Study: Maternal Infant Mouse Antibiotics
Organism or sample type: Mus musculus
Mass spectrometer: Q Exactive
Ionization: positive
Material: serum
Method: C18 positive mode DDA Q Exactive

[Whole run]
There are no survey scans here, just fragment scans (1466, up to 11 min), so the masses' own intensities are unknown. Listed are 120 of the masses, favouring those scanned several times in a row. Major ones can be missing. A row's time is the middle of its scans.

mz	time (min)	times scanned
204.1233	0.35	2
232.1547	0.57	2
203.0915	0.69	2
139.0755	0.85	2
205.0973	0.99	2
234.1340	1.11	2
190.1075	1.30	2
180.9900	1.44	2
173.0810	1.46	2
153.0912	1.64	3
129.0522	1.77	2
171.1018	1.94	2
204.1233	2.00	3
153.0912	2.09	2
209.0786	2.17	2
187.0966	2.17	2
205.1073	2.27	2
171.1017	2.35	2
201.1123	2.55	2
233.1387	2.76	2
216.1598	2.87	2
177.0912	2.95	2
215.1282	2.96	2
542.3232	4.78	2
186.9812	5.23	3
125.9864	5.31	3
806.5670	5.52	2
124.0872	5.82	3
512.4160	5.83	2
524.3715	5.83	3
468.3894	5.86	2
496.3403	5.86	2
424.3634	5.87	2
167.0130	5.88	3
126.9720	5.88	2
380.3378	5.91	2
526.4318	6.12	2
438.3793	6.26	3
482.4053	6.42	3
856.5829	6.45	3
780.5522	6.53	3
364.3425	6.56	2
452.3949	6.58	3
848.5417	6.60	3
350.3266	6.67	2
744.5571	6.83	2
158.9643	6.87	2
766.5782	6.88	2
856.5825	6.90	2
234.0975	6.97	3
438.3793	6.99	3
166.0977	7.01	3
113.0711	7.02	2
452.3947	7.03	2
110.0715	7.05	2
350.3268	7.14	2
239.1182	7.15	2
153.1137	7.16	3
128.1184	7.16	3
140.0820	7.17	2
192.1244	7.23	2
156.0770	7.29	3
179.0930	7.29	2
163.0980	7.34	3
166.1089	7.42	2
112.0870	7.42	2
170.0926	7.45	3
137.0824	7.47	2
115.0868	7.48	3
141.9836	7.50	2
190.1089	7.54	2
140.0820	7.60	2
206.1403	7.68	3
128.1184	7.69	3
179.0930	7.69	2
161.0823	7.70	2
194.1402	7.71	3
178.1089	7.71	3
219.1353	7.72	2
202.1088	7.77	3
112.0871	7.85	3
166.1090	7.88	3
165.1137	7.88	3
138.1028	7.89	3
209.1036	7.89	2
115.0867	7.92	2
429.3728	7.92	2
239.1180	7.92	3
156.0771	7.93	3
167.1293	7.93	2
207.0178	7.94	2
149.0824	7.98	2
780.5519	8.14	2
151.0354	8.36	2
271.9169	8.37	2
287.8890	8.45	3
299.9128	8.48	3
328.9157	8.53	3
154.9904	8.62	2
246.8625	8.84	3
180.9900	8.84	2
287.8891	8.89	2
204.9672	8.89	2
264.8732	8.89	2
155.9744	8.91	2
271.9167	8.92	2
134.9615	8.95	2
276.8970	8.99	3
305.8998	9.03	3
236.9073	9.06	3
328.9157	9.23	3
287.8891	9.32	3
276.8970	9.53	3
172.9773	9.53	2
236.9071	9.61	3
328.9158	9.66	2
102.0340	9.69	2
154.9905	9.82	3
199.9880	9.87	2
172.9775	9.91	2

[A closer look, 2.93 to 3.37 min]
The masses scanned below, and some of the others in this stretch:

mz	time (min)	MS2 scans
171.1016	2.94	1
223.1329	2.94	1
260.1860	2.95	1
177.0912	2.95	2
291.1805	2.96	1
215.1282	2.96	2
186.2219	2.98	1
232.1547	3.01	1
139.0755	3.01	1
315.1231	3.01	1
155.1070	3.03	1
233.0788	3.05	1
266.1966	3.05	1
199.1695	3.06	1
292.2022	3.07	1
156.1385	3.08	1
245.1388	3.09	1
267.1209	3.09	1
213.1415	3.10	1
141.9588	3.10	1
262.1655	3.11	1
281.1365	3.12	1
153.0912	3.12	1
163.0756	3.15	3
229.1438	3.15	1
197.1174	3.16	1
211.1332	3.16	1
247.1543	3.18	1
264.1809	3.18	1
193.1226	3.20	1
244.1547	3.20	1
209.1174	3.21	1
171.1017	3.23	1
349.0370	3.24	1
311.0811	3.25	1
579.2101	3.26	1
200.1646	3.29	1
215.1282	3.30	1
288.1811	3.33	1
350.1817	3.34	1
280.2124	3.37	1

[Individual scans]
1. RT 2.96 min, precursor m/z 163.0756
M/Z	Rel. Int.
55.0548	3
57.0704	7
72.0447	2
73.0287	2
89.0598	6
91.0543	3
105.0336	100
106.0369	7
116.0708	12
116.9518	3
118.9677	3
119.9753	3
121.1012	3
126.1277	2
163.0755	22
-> The ion is C10H11O2+. This scan alone may not settle the call. Estimated probability 0.95.
Ranked candidates for C10H10O2 [M+H]+: 35% Benzoylacetone, CC(=O)CC(=O)c1ccccc1 | 16% Allyl benzoate, C=CCOC(=O)c1ccccc1 | 49% something else
Assigned peaks: 105.0336: C7H5O+ | 163.0755: C10H11O2+ precursor

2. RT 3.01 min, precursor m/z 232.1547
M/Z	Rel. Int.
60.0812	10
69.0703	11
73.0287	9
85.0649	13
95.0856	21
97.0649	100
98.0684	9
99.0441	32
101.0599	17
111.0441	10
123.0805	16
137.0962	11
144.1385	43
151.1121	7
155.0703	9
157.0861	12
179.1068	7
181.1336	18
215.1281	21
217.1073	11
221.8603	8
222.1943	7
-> The ion is C11H22NO4+. Estimated probability 1.00.
Assigned peaks: 69.0703: C5H9+ | 73.0287: C3H5O2+ | 85.0649: C5H9O+ | 95.0856: C7H11+ | 97.0649: C6H9O+ | 99.0441: C5H7O2+ | 101.0599: C5H9O2+ | 111.0441: C6H7O2+ | 123.0805: C8H11O+ | 137.0962: C9H13O+ | 151.1121: C10H15O+ | 155.0703: C8H11O3+ | 157.0861: C8H13O3+ | 179.1068: C11H15O2+ | 215.1281: C11H19O4+

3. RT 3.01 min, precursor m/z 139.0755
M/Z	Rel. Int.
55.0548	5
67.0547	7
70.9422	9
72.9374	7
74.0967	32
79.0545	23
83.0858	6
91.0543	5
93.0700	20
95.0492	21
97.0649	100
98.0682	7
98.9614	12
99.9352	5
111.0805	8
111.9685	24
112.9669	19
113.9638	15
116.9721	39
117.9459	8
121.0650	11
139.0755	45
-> The ion is C8H11O2+. Estimated probability 0.99.
Assigned peaks: 55.0548: C4H7+ | 67.0547: C5H7+ | 79.0545: C6H7+ | 83.0858: C6H11+ | 91.0543: C7H7+ | 93.0700: C7H9+ | 95.0492: C6H7O+ | 97.0649: C6H9O+ | 111.0805: C7H11O+ | 121.0650: C8H9O+ | 139.0755: C8H11O2+ precursor

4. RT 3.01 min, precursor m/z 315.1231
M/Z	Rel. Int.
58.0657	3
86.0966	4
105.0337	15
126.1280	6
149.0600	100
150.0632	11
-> [M+H]+ of C18H18O5, probably Diethylene glycol dibenzoate, O=C(OCCOCCOC(=O)c1ccccc1)c1ccccc1. Estimated probability 0.84.
Ranked candidates for C18H18O5 [M+H]+: 84% Diethylene glycol dibenzoate, O=C(OCCOCCOC(=O)c1ccccc1)c1ccccc1 | 16% something else
Assigned peaks: 105.0337: C7H5O+ benzoyl | 149.0600: C9H9O2+

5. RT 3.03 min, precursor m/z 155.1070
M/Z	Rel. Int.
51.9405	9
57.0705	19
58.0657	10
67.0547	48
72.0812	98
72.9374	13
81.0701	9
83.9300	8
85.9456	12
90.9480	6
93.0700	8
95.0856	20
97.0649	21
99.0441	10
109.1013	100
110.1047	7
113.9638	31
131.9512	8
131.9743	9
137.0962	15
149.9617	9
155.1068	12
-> C9H15O2+; most likely C9H14O2 as [M+H]+. No structure assigned. Estimated probability 0.95.
Ranked candidates for C9H14O2 [M+H]+: 8% 5-pentyl-3H-furan-2-one, CCCCCC1=CCC(=O)O1 | 92% something else
Assigned peaks: 57.0705: C4H9+ | 67.0547: C5H7+ | 81.0701: C6H9+ | 93.0700: C7H9+ | 95.0856: C7H11+ | 97.0649: C6H9O+ | 99.0441: C5H7O2+ | 109.1013: C8H13+ | 137.0962: C9H13O+ | 155.1068: C9H15O2+ precursor

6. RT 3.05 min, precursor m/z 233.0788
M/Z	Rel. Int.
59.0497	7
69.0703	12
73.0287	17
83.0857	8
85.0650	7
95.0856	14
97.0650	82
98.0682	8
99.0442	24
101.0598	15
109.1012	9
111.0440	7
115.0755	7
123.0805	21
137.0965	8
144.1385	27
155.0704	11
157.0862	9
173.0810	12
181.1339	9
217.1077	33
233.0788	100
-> C11H14NaO4+; most likely C11H14O4 as [M+Na]+. No structure assigned. Estimated probability 0.90. Likely class: Benzene and substituted derivatives. This ion alone may not settle the call.
Assigned peaks: 59.0497: C3H7O+ | 69.0703: C5H9+ | 73.0287: C3H5O2+ | 83.0857: C6H11+ | 85.0650: C5H9O+ | 95.0856: C7H11+ | 97.0650: C6H9O+ | 99.0442: C5H7O2+ | 101.0598: C5H9O2+ | 109.1012: C8H13+ | 111.0440: C6H7O2+ | 115.0755: C6H11O2+ | 123.0805: C8H11O+ | 137.0965: C9H13O+ | 155.0704: C8H11O3+ | 157.0862: C8H13O3+ | 173.0810: C8H13O4+ | 233.0788: C11H14NaO4+ precursor

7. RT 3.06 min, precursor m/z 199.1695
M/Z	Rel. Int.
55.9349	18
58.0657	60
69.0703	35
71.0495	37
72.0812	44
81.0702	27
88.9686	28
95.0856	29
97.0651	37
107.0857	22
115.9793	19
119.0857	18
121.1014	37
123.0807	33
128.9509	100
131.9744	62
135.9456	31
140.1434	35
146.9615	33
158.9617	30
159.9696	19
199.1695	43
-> Tentative composition C12H23O2+. Much of the strong signal is not assigned to this ion.

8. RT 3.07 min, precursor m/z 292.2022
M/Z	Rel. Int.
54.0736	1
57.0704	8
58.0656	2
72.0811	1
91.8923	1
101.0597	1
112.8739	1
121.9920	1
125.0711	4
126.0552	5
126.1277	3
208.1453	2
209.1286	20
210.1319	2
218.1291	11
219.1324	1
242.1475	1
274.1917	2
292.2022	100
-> C16H26N3O2+; most likely C16H25N3O2 as [M+H]+. No structure assigned. Estimated probability 0.97. Likely class: Organonitrogen compounds.
Assigned peaks: 57.0704: C4H9+ | 58.0656: C3H8N+ | 72.0811: C4H10N+ | 125.0711: C6H9N2O+ | 126.0552: C6H8NO2+ | 126.1277: C8H16N+ | 208.1453: C11H18N3O+ | 209.1286: C11H17N2O2+ | 218.1291: C12H16N3O+ | 274.1917: C16H24N3O+ | 292.2022: C16H26N3O2+ precursor

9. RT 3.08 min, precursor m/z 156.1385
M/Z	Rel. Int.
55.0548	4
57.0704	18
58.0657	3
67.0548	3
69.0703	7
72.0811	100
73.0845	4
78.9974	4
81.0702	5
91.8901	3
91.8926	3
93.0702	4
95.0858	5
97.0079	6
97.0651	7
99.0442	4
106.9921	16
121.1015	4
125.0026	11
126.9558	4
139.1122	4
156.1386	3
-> C9H18NO+; most likely C9H17NO as [M+H]+. No structure assigned. Estimated probability 0.77.
Assigned peaks: 57.0704: C4H9+ | 69.0703: C5H9+ | 72.0811: C4H10N+ | 81.0702: C6H9+ | 95.0858: C7H11+ | 97.0651: C6H9O+ | 121.1015: C9H13+ | 139.1122: C9H15O+ | 156.1386: C9H18NO+ precursor

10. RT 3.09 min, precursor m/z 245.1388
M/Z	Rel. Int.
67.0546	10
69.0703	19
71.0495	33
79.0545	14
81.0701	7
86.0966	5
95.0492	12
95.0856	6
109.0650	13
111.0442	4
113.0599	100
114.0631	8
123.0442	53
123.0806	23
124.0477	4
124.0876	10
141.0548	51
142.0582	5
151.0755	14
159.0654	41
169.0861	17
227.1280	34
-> C12H21O5+; most likely C12H20O5 as [M+H]+. No structure assigned. Estimated probability 0.87.
Assigned peaks: 67.0546: C5H7+ | 69.0703: C5H9+ | 71.0495: C4H7O+ | 79.0545: C6H7+ | 81.0701: C6H9+ | 95.0492: C6H7O+ | 95.0856: C7H11+ | 109.0650: C7H9O+ | 111.0442: C6H7O2+ | 113.0599: C6H9O2+ | 123.0442: C7H7O2+ | 123.0806: C8H11O+ | 141.0548: C7H9O3+ | 151.0755: C9H11O2+ | 159.0654: C7H11O4+ | 169.0861: C9H13O3+ | 227.1280: C12H19O4+

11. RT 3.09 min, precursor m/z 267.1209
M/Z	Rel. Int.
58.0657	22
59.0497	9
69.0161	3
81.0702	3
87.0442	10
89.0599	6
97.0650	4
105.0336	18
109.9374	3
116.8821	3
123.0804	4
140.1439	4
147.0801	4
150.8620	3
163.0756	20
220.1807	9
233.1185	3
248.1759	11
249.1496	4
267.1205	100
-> Comes out with scan 10, and together they fit one molecule, C12H20O5, as [M+H]+ there and [M+Na]+ here. So this ion is probably C12H20NaO5+.
Assigned peaks: 59.0497: C3H7O+ | 81.0702: C6H9+ | 87.0442: C4H7O2+ | 89.0599: C4H9O2+ | 97.0650: C6H9O+ | 105.0336: C7H5O+ | 123.0804: C8H11O+ | 147.0801: C10H11O+ | 163.0756: C10H11O2+ | 267.1205: C12H20NaO5+ precursor

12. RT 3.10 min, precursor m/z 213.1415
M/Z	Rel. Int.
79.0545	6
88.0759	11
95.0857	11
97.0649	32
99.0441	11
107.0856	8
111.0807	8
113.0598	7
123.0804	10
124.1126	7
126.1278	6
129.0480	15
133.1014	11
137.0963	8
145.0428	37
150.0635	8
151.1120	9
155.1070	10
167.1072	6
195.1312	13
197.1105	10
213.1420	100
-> Precursor loses H2O to 195.1312. By mass alone: 126.1278 C8H16N+, 124.1126 C8H14N+, 107.0856 C8H11+, 95.0857 C7H11+, 79.0545 C6H7+. No confident formula. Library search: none.

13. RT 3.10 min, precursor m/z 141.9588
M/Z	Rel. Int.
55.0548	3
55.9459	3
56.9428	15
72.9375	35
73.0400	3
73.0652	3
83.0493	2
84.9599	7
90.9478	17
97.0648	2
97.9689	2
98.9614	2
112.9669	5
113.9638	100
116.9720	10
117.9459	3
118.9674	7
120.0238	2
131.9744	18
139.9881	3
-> Reads as inorganic or metal-containing ion. Estimated probability 0.80.

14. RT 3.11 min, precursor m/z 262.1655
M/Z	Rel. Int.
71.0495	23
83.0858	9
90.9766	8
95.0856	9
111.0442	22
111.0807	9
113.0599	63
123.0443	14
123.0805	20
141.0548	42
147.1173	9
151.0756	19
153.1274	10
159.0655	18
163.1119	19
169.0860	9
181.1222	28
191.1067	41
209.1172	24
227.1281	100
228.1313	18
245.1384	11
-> Elutes with scan 10, and together they fit one molecule, C12H20O5, as [M+H]+ there and [M+NH4]+ here. That would make the ion C12H24NO5+.
Assigned peaks: 71.0495: C4H7O+ | 83.0858: C6H11+ | 95.0856: C7H11+ | 111.0442: C6H7O2+ | 111.0807: C7H11O+ | 113.0599: C6H9O2+ | 123.0443: C7H7O2+ | 123.0805: C8H11O+ | 141.0548: C7H9O3+ | 147.1173: C11H15+ | 151.0756: C9H11O2+ | 153.1274: C10H17O+ | 159.0655: C7H11O4+ | 163.1119: C11H15O+ | 169.0860: C9H13O3+ | 181.1222: C11H17O2+ | 191.1067: C12H15O2+ | 209.1172: C12H17O3+ | 227.1281: C12H19O4+ | 245.1384: C12H21O5+

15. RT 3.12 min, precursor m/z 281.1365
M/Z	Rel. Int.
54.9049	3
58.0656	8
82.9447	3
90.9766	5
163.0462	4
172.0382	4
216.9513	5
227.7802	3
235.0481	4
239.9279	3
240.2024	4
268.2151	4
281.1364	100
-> The ion is C13H22NaO5+. This ion alone may not settle the call.

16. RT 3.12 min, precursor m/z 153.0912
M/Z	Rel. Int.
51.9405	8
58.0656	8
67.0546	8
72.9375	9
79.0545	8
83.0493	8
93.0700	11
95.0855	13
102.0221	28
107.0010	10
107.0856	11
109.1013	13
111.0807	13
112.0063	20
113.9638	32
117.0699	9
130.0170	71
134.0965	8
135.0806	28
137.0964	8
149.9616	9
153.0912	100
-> C9H13O2+; most likely C9H12O2 as [M+H]+. No structure assigned.

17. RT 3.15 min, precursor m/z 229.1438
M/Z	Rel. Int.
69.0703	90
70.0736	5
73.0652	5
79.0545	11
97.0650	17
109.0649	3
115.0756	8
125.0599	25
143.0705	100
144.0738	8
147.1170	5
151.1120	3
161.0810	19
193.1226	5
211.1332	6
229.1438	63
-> The ion is C12H21O4+. Estimated probability 1.00.
Assigned peaks: 69.0703: C5H9+ | 73.0652: C4H9O+ | 79.0545: C6H7+ | 97.0650: C6H9O+ | 115.0756: C6H11O2+ | 125.0599: C7H9O2+ | 143.0705: C7H11O3+ | 147.1170: C11H15+ | 161.0810: C7H13O4+ | 193.1226: C12H17O2+ | 211.1332: C12H19O3+ | 229.1438: C12H21O4+ precursor

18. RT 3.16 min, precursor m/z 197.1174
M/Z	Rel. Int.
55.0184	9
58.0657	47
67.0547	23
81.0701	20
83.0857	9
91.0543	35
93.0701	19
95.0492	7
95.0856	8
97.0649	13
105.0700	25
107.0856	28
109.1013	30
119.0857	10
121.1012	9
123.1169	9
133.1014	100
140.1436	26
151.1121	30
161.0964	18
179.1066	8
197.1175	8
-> The ion is C11H17O3+. Estimated probability 1.00.
Ranked candidates for C11H16O3 [M+H]+: 26% Loliolide, CC1(C)CC(O)CC2(C)OC(=O)C=C12 | 4% 1-oxacyclododec-9-ene-2,12-dione, O=C1CC=CCCCCCCC(=O)O1 | 70% something else
Assigned peaks: 55.0184: C3H3O+ | 67.0547: C5H7+ | 81.0701: C6H9+ | 83.0857: C6H11+ | 91.0543: C7H7+ | 93.0701: C7H9+ | 95.0492: C6H7O+ | 95.0856: C7H11+ | 97.0649: C6H9O+ | 105.0700: C8H9+ | 107.0856: C8H11+ | 109.1013: C8H13+ | 119.0857: C9H11+ | 121.1012: C9H13+ | 123.1169: C9H15+ | 133.1014: C10H13+ | 151.1121: C10H15O+ | 161.0964: C11H13O+ | 179.1066: C11H15O2+ | 197.1175: C11H17O3+ precursor

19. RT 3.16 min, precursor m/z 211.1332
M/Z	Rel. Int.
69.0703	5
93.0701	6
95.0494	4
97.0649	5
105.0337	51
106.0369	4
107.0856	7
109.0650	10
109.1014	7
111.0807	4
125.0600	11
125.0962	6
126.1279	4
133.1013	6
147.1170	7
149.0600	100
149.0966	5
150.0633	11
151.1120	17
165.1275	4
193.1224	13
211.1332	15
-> The ion is C12H19O3+. Estimated probability 1.00.
Assigned peaks: 69.0703: C5H9+ | 93.0701: C7H9+ | 97.0649: C6H9O+ | 105.0337: C7H5O+ | 107.0856: C8H11+ | 109.0650: C7H9O+ | 109.1014: C8H13+ | 125.0600: C7H9O2+ | 125.0962: C8H13O+ | 133.1013: C10H13+ | 147.1170: C11H15+ | 149.0600: C9H9O2+ | 149.0966: C10H13O+ | 151.1120: C10H15O+ | 165.1275: C11H17O+ | 193.1224: C12H17O2+ | 211.1332: C12H19O3+ precursor

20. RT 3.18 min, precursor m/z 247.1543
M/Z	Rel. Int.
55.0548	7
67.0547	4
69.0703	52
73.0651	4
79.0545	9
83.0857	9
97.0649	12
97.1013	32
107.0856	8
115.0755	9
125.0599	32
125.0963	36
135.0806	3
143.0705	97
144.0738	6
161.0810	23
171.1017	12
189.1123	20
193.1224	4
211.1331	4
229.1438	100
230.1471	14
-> [M+H]+ of C12H22O5; best candidate, uncertain: 9-(3-hydroxypropoxy)-9-oxononanoic acid, O=C(O)CCCCCCCC(=O)OCCCO. Estimated probability 0.56.
Ranked candidates for C12H22O5 [M+H]+: 56% 9-(3-hydroxypropoxy)-9-oxononanoic acid, O=C(O)CCCCCCCC(=O)OCCCO | 8% 7-(5-hydroxypentoxy)-7-oxoheptanoic acid, O=C(O)CCCCCC(=O)OCCCCCO | 4% 9-(2-hydroxypropoxy)-9-oxononanoic acid, CC(O)COC(=O)CCCCCCCC(=O)O | 32% something else
Assigned peaks: 55.0548: C4H7+ | 67.0547: C5H7+ | 69.0703: C5H9+ | 73.0651: C4H9O+ | 79.0545: C6H7+ | 83.0857: C6H11+ | 97.0649: C6H9O+ | 97.1013: C7H13+ | 107.0856: C8H11+ | 115.0755: C6H11O2+ | 125.0599: C7H9O2+ | 125.0963: C8H13O+ | 143.0705: C7H11O3+ | 161.0810: C7H13O4+ | 171.1017: C9H15O3+ | 189.1123: C9H17O4+ | 211.1331: C12H19O3+ | 229.1438: C12H21O4+

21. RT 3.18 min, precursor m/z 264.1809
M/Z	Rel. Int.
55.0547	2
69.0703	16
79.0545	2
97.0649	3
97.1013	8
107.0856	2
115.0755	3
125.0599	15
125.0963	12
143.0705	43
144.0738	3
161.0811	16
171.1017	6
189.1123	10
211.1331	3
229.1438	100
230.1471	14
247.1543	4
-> Appears at about the same time as scan 20, and the two masses fit one molecule, C12H22O5, as [M+H]+ there and [M+NH4]+ here. The ion is then C12H26NO5+.
Ranked candidates for C12H22O5 [M+NH4]+: 14% 9-(3-hydroxypropoxy)-9-oxononanoic acid, O=C(O)CCCCCCCC(=O)OCCCO | 8% 9-(2-hydroxypropoxy)-9-oxononanoic acid, CC(O)COC(=O)CCCCCCCC(=O)O | 78% something else
Assigned peaks: 69.0703: C5H9+ | 97.1013: C7H13+ | 125.0599: C7H9O2+ | 125.0963: C8H13O+ | 143.0705: C7H11O3+ | 161.0811: C7H13O4+ | 171.1017: C9H15O3+ | 189.1123: C9H17O4+ | 229.1438: C12H21O4+ | 247.1543: C12H23O5+

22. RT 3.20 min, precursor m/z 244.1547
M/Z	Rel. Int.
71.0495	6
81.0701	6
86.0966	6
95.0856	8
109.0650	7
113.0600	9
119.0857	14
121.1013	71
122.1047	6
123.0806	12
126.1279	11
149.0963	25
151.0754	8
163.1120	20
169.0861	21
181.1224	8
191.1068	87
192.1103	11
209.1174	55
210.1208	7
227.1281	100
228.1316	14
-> The ion is C12H22NO4+. Estimated probability 1.00.
Assigned peaks: 71.0495: C4H7O+ | 81.0701: C6H9+ | 95.0856: C7H11+ | 109.0650: C7H9O+ | 113.0600: C6H9O2+ | 119.0857: C9H11+ | 121.1013: C9H13+ | 123.0806: C8H11O+ | 149.0963: C10H13O+ | 151.0754: C9H11O2+ | 163.1120: C11H15O+ | 169.0861: C9H13O3+ | 181.1224: C11H17O2+ | 191.1068: C12H15O2+ | 209.1174: C12H17O3+ | 227.1281: C12H19O4+

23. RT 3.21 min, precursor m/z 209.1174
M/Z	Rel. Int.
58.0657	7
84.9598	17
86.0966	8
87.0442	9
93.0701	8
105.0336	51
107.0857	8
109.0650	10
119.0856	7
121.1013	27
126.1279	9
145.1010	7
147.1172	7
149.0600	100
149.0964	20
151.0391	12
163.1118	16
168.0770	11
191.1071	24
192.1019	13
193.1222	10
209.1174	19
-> The ion is C12H17O3+. Estimated probability 0.99.
Assigned peaks: 87.0442: C4H7O2+ | 93.0701: C7H9+ | 105.0336: C7H5O+ | 107.0857: C8H11+ | 109.0650: C7H9O+ | 119.0856: C9H11+ | 121.1013: C9H13+ | 145.1010: C11H13+ | 147.1172: C11H15+ | 149.0600: C9H9O2+ | 149.0964: C10H13O+ | 151.0391: C8H7O3+ | 163.1118: C11H15O+ | 191.1071: C12H15O2+ | 209.1174: C12H17O3+ precursor

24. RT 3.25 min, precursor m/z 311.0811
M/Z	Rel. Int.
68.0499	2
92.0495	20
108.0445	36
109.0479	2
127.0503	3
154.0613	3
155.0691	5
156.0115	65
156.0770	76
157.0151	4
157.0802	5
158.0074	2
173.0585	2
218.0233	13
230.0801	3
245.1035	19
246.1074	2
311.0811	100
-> Putatively Sulfadimethoxine (C12H14N4O4S, [M+H]+): c1cc(S(=O)(=O)Nc2cc(OC)nc(OC)n2)ccc1N Alternative with the same formula: Sulfadoxine (COc1ncnc(NS(=O)(=O)c2ccc(N)cc2)c1OC). Class: Benzenoids > Benzene and substituted derivatives.
Assigned peaks: 92.0495: C6H6N+ | 108.0445: C6H6NO+ | 127.0503: C5H7N2O2+ | 154.0613: C6H8N3O2+ | 156.0115: C6H6NO2S+ | 156.0770: C6H10N3O2+ | 218.0233: C6H8N3O4S+ | 245.1035: C12H13N4O2+ | 311.0811: C12H15N4O4S+ precursor

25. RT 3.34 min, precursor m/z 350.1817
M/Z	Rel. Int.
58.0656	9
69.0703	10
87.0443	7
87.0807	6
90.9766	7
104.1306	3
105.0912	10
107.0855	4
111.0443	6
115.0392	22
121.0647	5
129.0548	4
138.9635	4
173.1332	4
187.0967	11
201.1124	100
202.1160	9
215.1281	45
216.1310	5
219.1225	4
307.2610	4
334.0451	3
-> C15H28NO8+; most likely C15H24O8 as [M+NH4]+. No structure assigned. Estimated probability 0.96.
Ranked candidates for C15H24O8 [M+NH4]+: 9% CC(C)(COC(=O)CCCC(=O)O)COC(=O)CCCC(=O)O (in silico) | 4% COC(=O)CCC(=O)OCC(C)(C)COC(=O)CCC(=O)OC (in silico) | 87% something else
Assigned peaks: 69.0703: C5H9+ | 87.0443: C4H7O2+ | 87.0807: C5H11O+ | 105.0912: C5H13O2+ | 111.0443: C6H7O2+ | 115.0392: C5H7O3+ | 121.0647: C8H9O+ | 173.1332: C13H17+ | 187.0967: C9H15O4+ | 201.1124: C10H17O4+ | 215.1281: C11H19O4+

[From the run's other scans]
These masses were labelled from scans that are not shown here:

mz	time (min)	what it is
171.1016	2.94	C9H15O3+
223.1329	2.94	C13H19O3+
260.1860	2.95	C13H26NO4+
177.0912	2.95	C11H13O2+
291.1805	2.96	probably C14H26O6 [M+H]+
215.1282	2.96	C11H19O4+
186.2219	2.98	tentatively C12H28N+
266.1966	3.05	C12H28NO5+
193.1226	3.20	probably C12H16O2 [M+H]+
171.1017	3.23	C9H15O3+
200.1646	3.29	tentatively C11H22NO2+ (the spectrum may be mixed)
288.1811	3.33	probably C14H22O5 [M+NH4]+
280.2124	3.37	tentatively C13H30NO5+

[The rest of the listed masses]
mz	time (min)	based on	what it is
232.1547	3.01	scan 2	C11H22NO4+
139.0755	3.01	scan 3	C8H11O2+
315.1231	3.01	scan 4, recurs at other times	likely Diethylene glycol dibenzoate, C18H18O5 [M+H]+, usually a lab contaminant (perhaps background, or a peak's tail)
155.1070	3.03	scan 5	probably C9H14O2 [M+H]+
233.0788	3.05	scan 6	probably C11H14O4 [M+Na]+
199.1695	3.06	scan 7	tentatively C12H23O2+ (the spectrum may be mixed)
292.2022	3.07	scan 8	probably C16H25N3O2 [M+H]+
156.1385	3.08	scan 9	probably C9H17NO [M+H]+
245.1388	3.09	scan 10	probably C12H20O5 [M+H]+
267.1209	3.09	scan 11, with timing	probably [M+Na]+ of the molecule that gives 245.1388 (C12H20O5)
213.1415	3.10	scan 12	unlabelled
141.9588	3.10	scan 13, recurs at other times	probably an inorganic or metal-containing ion (perhaps background, or a peak's tail)
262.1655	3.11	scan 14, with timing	probably [M+NH4]+ of the molecule that gives 245.1388 (C12H20O5)
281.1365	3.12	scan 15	probably C13H22NaO5+
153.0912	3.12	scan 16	probably C9H12O2 [M+H]+
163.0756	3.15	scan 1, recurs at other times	probably C10H11O2+ (perhaps background, or a peak's tail)
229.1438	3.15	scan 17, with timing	probably [M+H-H2O]+ of the molecule that gives 247.1543 (tentatively 9-(3-hydroxypropoxy)-9-oxononanoic acid), usually a lab contaminant
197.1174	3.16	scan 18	C11H17O3+
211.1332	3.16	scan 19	C12H19O3+
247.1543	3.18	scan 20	tentatively 9-(3-hydroxypropoxy)-9-oxononanoic acid, C12H22O5 [M+H]+, usually a lab contaminant
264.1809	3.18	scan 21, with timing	probably [M+NH4]+ of the molecule that gives 247.1543 (tentatively 9-(3-hydroxypropoxy)-9-oxononanoic acid), usually a lab contaminant
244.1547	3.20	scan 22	C12H22NO4+
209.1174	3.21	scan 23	C12H17O3+
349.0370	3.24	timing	probably [M+K]+ of the molecule that gives 311.0811 (putatively Sulfadimethoxine or an isomer), often an added standard
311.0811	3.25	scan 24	putatively Sulfadimethoxine or an isomer, C12H14N4O4S [M+H]+, often an added standard
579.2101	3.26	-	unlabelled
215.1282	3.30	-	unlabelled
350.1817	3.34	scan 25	probably C15H24O8 [M+NH4]+

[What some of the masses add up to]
- At 3.09 min, 3 masses probably come from one molecule, C12H20O5: 245.1388 [M+H]+, 267.1209 [M+Na]+ and 262.1655 [M+NH4]+.
- At 3.18 min, 3 masses probably come from one molecule, tentatively 9-(3-hydroxypropoxy)-9-oxononanoic acid (C12H22O5), usually a lab contaminant: 247.1543 [M+H]+, 264.1809 [M+NH4]+ and 229.1438 [M+H-H2O]+.
- At 3.25 min, 2 masses probably come from one molecule, putatively Sulfadimethoxine or an isomer (C12H14N4O4S), often an added standard: 311.0811 [M+H]+ and 349.0370 [M+K]+.